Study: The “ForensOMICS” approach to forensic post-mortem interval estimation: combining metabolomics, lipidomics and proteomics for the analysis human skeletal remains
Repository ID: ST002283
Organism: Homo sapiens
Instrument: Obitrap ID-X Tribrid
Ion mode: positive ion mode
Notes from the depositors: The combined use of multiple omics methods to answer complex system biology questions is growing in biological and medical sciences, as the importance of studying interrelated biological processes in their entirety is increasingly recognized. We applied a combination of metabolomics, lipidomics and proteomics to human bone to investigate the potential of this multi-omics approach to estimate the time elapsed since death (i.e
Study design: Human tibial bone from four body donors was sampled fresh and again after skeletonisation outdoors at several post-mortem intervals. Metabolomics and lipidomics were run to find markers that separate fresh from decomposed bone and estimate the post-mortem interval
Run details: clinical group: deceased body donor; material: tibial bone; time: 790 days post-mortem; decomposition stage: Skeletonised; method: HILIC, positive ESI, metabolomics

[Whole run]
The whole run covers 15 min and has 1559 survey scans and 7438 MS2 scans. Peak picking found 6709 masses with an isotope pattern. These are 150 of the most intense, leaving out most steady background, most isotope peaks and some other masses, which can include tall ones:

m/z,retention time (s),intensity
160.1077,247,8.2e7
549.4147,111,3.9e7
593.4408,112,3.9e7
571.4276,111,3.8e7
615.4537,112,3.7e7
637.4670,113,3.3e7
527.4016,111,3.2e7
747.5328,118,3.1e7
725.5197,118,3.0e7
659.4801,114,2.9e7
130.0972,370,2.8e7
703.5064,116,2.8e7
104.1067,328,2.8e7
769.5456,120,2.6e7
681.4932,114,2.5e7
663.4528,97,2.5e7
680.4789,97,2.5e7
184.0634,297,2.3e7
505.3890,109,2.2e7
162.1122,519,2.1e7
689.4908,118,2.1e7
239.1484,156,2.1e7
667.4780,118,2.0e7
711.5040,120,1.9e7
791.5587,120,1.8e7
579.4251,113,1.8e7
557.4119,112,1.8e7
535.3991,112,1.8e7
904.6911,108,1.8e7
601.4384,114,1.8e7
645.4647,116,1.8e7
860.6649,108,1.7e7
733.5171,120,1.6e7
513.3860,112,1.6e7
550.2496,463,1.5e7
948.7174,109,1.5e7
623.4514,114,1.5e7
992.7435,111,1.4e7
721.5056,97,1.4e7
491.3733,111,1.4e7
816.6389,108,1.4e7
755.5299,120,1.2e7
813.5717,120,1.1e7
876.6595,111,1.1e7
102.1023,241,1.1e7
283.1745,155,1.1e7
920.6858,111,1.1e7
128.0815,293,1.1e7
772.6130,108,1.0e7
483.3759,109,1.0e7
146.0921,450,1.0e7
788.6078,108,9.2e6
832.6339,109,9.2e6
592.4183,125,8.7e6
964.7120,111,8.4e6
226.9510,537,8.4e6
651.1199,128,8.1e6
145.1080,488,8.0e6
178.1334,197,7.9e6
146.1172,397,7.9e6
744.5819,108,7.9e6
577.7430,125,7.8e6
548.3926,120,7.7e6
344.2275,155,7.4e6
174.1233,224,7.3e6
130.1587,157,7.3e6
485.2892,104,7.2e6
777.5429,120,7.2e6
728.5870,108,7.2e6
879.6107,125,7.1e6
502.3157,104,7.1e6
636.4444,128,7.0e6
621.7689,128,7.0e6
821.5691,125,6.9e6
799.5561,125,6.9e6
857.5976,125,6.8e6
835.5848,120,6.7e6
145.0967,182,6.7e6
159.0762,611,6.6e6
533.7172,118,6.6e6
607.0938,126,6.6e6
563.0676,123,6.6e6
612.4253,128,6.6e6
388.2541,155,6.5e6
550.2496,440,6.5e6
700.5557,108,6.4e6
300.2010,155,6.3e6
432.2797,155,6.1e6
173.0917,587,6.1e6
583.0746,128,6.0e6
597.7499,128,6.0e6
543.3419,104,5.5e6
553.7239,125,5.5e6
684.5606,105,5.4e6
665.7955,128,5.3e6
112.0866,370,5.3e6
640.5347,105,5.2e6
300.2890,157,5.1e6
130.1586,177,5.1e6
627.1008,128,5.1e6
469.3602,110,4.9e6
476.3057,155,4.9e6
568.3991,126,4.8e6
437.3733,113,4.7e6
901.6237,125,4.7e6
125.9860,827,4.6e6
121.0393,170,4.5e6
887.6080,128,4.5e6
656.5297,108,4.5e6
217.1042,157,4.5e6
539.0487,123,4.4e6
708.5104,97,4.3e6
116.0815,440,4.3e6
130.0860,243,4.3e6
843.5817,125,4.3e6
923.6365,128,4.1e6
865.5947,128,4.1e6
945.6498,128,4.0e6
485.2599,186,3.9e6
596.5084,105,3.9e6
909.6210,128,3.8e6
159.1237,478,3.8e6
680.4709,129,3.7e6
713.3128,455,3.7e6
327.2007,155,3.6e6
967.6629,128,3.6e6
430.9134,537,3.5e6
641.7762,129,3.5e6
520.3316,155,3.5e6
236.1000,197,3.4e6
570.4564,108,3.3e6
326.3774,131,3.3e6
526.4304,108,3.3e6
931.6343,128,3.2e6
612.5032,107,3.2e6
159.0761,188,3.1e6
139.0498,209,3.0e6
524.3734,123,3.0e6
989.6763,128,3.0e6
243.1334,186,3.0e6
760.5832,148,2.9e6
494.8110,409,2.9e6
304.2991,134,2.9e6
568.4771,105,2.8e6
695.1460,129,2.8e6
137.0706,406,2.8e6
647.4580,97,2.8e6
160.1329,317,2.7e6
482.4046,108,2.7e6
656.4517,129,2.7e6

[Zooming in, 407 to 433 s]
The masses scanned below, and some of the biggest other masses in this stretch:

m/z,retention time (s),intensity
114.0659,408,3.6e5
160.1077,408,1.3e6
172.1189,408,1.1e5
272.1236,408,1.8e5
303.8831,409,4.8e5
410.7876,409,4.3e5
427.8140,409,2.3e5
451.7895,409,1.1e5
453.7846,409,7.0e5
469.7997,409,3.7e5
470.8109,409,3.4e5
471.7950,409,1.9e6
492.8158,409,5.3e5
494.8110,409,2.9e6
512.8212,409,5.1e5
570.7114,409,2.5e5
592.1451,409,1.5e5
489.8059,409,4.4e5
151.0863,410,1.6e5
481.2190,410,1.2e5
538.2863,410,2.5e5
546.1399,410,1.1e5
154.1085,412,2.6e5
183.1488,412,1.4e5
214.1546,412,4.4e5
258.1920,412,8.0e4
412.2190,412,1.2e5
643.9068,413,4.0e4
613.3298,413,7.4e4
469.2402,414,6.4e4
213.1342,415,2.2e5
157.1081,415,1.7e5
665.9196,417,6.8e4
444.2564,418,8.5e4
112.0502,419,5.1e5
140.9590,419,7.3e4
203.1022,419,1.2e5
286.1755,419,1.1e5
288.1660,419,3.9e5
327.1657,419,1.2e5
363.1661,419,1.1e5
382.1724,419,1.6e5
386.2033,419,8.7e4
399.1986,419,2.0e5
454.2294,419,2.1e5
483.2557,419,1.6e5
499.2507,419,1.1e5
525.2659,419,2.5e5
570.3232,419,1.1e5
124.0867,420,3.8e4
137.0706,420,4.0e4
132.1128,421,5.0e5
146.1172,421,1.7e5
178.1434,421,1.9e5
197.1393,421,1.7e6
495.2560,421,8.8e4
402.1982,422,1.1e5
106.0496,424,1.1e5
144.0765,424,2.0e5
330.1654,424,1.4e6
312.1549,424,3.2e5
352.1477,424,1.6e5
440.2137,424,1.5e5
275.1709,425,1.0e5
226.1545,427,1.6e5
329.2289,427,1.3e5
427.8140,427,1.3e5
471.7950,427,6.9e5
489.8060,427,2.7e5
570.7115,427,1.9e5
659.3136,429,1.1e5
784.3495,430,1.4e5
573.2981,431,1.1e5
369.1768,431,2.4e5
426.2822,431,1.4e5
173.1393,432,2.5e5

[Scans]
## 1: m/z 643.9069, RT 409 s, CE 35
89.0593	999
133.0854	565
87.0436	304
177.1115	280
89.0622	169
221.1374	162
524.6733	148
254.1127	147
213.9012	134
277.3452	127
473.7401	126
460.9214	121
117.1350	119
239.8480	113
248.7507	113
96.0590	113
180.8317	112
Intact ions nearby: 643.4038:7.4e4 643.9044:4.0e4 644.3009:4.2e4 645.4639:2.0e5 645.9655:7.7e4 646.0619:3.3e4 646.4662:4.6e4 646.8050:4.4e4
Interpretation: Unassigned. The spectrum may be mixed.

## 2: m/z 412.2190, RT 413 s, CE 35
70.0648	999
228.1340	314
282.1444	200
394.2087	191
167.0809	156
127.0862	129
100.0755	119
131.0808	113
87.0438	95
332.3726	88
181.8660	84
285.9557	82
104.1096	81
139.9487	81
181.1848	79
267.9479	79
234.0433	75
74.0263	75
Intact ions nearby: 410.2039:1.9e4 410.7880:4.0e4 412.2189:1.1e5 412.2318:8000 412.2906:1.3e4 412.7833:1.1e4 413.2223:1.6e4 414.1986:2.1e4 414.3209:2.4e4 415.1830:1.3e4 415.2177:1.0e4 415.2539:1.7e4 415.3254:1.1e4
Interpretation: Precursor loses H2O to 394.2087.

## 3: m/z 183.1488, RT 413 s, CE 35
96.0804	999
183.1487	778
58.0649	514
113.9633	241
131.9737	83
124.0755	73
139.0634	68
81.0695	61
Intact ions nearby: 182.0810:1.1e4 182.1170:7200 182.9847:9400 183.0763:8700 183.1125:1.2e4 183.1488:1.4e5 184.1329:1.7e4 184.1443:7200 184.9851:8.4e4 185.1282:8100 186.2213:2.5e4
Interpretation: The ion is C10H19N2O+. Confidence 0.99.
Assigned peaks:
  m/z 58.0649 C3H8N+ (loss of C7H11NO)
  m/z 81.0695 C6H9+ (loss of C4H10N2O)
  m/z 96.0804 C6H10N+ (loss of C4H9NO)
  m/z 124.0755 C7H10NO+ (loss of C3H9N)
  m/z 183.1487 precursor

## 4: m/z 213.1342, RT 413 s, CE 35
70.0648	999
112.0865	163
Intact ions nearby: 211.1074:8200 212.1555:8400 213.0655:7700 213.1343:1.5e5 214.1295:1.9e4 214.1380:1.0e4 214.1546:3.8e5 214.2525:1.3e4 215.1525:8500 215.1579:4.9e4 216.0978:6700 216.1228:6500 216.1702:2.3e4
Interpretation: Tentative composition C9H17N4O2+. Confidence 0.78.
Assigned peaks:
  m/z 70.0648 C4H8N+ (loss of C5H9N3O2)
  m/z 112.0865 C5H10N3+ (loss of C4H7NO2)

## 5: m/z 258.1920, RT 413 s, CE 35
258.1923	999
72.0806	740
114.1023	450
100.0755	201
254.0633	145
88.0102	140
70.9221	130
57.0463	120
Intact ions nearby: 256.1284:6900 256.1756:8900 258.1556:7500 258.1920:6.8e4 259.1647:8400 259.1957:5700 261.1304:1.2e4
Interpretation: Unknown.

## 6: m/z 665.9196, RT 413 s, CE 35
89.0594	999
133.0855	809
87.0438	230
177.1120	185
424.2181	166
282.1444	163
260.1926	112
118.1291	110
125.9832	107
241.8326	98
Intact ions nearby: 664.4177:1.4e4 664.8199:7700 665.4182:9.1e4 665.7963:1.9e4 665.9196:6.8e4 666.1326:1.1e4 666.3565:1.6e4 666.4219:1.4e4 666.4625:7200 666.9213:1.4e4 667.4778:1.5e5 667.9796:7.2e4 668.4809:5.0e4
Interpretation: Not annotated. The spectrum may be mixed.

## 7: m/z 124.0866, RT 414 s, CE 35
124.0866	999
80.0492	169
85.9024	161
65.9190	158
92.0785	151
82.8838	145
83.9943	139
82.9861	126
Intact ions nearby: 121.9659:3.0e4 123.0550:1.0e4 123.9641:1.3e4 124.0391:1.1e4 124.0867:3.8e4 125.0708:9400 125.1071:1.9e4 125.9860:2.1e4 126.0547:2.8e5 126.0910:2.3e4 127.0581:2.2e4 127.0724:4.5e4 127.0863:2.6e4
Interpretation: Tentative composition C6H10N3+.

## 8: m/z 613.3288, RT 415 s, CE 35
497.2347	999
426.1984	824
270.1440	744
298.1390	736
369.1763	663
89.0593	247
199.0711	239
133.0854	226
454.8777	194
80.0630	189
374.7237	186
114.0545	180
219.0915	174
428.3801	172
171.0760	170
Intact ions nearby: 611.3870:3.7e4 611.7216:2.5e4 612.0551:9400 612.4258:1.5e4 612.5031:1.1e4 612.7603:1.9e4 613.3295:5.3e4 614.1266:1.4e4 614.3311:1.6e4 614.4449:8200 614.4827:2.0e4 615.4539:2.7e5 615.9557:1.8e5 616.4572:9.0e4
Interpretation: Not annotated.

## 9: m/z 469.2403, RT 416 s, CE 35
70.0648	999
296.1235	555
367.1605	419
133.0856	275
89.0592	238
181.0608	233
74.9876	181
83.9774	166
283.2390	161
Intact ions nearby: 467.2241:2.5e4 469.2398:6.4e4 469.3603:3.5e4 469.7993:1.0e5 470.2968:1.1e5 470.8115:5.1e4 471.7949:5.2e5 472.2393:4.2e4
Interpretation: No confident match or formula. The spectrum may be mixed.

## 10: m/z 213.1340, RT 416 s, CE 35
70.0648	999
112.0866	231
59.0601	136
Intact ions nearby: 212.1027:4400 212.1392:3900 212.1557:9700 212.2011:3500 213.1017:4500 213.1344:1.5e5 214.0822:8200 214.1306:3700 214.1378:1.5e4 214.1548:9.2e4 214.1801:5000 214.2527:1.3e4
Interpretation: The ion is C9H17N4O2+. Confidence 0.98.
Assigned peaks:
  m/z 59.0601 C2H7N2+ (loss of C7H10N2O2)
  m/z 70.0648 C4H8N+ (loss of C5H9N3O2)
  m/z 112.0866 C5H10N3+ (loss of C4H7NO2)

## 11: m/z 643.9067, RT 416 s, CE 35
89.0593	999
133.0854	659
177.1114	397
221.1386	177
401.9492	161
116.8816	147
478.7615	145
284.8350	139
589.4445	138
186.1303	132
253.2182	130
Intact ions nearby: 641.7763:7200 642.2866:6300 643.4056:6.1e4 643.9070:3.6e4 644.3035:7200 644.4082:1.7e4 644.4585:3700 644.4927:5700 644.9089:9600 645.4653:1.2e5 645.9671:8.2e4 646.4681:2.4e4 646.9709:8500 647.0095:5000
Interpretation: No confident match or formula. The spectrum may be mixed.

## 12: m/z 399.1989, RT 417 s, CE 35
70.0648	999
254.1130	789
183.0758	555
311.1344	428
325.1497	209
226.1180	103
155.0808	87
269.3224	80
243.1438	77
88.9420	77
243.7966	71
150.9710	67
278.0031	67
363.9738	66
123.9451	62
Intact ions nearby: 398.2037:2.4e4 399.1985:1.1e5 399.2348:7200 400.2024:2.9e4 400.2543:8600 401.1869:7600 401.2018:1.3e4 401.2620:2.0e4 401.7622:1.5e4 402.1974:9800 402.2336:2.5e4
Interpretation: No confident match or formula.

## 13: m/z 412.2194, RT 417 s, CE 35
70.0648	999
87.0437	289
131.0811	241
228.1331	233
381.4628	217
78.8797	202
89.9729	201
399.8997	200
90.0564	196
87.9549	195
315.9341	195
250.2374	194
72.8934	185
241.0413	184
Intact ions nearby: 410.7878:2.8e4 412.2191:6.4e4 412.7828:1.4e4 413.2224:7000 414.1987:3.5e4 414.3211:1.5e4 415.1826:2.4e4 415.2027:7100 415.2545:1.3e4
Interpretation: No annotation.

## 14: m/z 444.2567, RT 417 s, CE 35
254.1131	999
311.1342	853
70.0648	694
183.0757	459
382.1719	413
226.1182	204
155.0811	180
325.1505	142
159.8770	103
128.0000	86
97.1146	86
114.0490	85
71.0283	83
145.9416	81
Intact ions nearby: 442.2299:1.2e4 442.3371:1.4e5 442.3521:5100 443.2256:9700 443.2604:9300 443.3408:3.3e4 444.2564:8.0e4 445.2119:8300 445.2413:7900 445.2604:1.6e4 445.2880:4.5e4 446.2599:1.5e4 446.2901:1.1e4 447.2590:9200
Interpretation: No confident match or formula.

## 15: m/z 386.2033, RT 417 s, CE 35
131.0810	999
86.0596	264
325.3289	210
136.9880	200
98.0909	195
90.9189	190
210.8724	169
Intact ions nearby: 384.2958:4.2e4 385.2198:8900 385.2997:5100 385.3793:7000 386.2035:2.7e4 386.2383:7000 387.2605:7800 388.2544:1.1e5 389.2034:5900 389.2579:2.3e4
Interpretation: Unassigned.

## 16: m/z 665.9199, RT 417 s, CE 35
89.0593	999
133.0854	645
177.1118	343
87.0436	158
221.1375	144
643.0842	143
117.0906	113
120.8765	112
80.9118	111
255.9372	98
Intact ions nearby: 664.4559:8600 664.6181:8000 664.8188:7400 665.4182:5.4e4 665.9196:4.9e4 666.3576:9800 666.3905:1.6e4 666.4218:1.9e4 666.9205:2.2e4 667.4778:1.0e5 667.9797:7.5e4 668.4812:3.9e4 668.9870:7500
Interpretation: No annotation. The spectrum may be mixed.

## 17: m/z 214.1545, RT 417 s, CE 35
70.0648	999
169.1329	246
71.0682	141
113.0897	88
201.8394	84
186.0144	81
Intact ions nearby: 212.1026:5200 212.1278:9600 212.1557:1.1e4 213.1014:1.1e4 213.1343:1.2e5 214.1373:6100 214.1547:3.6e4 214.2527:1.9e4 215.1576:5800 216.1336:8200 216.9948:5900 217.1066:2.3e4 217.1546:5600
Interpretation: Tentative composition C10H20N3O2+. Confidence 0.79.
Assigned peaks:
  m/z 70.0648 C4H8N+ (loss of C6H12N2O2)
  m/z 169.1329 C9H17N2O+ (loss of CH3NO)

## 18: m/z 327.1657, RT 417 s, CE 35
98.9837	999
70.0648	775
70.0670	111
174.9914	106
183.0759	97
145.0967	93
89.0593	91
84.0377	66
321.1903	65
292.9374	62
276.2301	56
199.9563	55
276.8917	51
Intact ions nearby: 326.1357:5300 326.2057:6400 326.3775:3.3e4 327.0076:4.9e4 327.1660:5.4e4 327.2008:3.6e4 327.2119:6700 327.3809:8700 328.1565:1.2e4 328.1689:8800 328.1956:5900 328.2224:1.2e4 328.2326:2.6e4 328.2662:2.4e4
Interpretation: Unassigned. The spectrum may be mixed.

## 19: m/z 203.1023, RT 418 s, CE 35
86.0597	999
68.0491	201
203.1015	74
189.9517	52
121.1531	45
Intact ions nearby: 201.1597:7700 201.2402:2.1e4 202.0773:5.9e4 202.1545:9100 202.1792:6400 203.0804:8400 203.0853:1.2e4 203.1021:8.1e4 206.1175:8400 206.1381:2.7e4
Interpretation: The ion is C8H15N2O4+. Confidence 0.97. Class: Carboxylic acids and derivatives.
Assigned peaks:
  m/z 68.0491 C4H6N+ (loss of C4H9NO4)
  m/z 86.0597 C4H8NO+ (loss of C4H7NO3)
  m/z 203.1015 precursor

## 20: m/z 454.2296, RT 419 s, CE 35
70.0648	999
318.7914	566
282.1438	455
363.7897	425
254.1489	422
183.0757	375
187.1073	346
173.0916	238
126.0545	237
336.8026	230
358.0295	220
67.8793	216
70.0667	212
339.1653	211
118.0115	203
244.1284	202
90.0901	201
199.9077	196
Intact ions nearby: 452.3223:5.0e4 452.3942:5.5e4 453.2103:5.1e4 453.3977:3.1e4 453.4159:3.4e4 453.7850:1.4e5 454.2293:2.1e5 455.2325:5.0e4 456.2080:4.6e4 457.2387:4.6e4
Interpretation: Not annotated.

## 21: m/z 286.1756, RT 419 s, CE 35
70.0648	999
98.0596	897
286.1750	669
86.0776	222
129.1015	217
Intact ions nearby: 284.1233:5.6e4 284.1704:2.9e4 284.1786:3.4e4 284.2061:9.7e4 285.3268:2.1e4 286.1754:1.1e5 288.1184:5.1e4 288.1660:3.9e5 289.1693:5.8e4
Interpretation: Likely formula C13H23N3O4 ([M+H]+, ion C13H24N3O4+). Confidence 0.71. Class: Carboxylic acids and derivatives.
Chance of each structure for C13H23N3O4 [M+H]+:
  CNCCCCC(NC(=O)C1CCCN1C=O)C(=O)O (in silico) (0.11)
  none of these (0.89)
Assigned peaks:
  m/z 70.0648 C4H8N+
  m/z 98.0596 C5H8NO+ (loss of C8H16N2O3)
  m/z 129.1015 C6H13N2O+ (loss of C7H11NO3)
  m/z 286.1750 precursor

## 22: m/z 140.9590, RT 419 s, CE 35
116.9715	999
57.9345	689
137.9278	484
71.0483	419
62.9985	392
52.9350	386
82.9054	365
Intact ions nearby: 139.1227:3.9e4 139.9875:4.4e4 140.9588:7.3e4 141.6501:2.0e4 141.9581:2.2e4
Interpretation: Reads as inorganic or metal-containing ion. Confidence 0.65.

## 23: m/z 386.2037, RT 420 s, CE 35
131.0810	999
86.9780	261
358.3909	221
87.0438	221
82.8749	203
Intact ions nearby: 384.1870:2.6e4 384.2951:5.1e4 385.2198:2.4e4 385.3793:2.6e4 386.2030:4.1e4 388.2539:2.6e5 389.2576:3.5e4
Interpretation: Tentative composition C16H28N5O6+. Another ion of the same compound would help confirm this. Confidence 0.80.
Assigned peaks:
  m/z 87.0438 C4H7O2+
  m/z 131.0810 C5H11N2O2+

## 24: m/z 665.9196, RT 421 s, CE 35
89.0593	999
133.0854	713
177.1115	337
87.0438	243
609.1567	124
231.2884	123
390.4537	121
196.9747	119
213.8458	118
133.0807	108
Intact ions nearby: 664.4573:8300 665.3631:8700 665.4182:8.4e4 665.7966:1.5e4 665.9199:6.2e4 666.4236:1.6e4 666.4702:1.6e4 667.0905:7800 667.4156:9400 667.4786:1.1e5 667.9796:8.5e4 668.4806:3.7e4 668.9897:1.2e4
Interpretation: Not annotated. The spectrum may be mixed.

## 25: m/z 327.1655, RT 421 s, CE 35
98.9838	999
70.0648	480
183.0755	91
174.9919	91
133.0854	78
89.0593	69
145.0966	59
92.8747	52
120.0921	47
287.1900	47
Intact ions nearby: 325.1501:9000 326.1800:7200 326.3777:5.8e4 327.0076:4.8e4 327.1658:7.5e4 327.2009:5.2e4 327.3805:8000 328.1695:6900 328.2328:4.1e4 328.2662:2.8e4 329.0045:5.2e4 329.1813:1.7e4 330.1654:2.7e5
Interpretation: Not annotated. The spectrum may be mixed.

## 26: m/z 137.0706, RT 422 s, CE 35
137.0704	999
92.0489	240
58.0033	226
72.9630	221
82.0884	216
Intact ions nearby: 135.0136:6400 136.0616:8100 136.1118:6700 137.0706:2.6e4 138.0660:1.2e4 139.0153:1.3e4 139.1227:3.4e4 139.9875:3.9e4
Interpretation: The ion is C7H9N2O+.

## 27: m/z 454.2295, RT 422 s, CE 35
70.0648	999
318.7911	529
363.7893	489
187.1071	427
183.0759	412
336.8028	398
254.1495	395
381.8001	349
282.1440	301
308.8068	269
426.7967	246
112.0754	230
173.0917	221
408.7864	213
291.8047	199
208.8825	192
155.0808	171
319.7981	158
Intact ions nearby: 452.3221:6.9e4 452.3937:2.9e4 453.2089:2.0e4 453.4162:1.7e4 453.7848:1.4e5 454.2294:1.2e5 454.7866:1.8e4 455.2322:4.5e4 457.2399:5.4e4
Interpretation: Unknown. The spectrum may be mixed.

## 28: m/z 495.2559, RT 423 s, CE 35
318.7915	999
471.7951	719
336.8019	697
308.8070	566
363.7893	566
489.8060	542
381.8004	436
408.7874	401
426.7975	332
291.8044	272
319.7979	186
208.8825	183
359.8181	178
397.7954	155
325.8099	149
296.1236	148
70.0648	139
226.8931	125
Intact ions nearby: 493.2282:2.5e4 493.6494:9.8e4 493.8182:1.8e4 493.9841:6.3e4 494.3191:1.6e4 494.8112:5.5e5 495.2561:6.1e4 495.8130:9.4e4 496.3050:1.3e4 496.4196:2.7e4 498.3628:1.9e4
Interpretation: Tentative composition C22H35N6O7+. This spectrum alone may not be enough to confirm it. Much of the strong signal is not assigned to this ion. The spectrum may be mixed.

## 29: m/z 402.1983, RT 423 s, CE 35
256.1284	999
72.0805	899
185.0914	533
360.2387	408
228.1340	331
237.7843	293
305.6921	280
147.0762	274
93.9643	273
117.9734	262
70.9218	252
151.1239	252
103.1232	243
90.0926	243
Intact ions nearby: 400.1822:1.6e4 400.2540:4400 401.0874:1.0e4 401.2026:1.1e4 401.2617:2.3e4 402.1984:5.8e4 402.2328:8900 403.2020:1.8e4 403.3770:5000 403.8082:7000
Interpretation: Unassigned.

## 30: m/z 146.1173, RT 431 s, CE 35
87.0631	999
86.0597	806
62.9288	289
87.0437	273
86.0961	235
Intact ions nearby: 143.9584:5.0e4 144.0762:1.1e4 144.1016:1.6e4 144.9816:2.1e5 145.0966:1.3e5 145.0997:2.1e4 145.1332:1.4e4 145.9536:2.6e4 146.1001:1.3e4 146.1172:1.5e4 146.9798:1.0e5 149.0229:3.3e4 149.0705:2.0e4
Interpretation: Tentative composition C7H16NO2+. Confidence 0.89. The spectrum may be mixed.
Assigned peaks:
  m/z 86.0597 C4H8NO+ (loss of C3H8O)
  m/z 86.0961 C5H12N+ (loss of C2H4O2)
  m/z 87.0437 C4H7O2+ (loss of C3H9N)

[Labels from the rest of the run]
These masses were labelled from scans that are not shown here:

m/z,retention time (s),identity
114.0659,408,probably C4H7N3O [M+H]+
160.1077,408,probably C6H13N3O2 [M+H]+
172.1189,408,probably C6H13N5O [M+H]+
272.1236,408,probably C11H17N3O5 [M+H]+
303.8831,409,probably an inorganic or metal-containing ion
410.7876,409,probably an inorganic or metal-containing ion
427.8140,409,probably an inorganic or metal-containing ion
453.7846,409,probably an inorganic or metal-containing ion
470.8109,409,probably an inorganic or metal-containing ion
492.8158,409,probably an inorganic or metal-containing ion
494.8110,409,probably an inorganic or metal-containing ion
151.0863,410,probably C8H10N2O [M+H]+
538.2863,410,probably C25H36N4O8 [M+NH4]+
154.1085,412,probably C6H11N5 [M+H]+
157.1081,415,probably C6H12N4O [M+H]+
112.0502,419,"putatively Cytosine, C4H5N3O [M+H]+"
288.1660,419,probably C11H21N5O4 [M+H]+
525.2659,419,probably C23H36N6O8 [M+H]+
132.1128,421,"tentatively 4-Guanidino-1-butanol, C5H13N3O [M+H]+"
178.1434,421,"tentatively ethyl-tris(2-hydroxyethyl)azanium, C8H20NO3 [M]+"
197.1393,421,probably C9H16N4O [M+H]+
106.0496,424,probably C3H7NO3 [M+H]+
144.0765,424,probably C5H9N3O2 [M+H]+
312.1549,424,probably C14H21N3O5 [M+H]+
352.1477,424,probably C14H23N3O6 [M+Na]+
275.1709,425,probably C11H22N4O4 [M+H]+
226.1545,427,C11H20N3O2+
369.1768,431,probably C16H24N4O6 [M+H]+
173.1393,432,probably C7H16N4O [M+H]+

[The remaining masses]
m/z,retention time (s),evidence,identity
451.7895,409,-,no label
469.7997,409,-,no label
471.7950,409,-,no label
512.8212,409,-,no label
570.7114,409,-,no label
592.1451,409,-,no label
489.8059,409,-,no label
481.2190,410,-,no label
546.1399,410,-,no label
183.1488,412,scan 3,C10H19N2O+
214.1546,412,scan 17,tentatively C10H20N3O2+
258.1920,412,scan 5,no label
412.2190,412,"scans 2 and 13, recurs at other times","no label (perhaps background, or a peak's tail)"
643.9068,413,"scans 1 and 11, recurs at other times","no label (perhaps background, or a peak's tail)"
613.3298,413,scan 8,no label
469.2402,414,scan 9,no label
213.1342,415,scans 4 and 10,tentatively C9H17N4O2+
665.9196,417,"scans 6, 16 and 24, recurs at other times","no label (perhaps background, or a peak's tail)"
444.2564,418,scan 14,no label
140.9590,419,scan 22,probably an inorganic or metal-containing ion
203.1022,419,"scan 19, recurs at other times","C8H15N2O4+ (perhaps background, or a peak's tail)"
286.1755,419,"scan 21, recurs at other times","probably C13H23N3O4 [M+H]+ (perhaps background, or a peak's tail)"
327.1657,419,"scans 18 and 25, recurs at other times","no label (perhaps background, or a peak's tail)"
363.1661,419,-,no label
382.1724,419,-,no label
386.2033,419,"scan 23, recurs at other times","tentatively C16H28N5O6+ (perhaps background, or a peak's tail)"
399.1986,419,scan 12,no label
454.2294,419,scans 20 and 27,no label
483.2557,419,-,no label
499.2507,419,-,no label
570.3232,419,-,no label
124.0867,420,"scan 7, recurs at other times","tentatively C6H10N3+ (perhaps background, or a peak's tail)"
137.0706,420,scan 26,probably C7H9N2O+
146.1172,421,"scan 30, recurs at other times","tentatively C7H16NO2+ (the spectrum may be mixed) (perhaps background, or a peak's tail)"
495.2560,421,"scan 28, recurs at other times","tentatively C22H35N6O7+ (the spectrum may be mixed) (perhaps background, or a peak's tail)"
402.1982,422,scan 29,no label
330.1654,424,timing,probably [M+H]+ of the molecule that gives 352.1477 (C14H23N3O6)
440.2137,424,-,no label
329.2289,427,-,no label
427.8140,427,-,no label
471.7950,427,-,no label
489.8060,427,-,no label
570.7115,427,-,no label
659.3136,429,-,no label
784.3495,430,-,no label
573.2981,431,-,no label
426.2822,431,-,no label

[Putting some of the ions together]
- At 424 s, 2 masses probably come from one molecule, C14H23N3O6: 352.1477 [M+Na]+ and 330.1654 [M+H]+.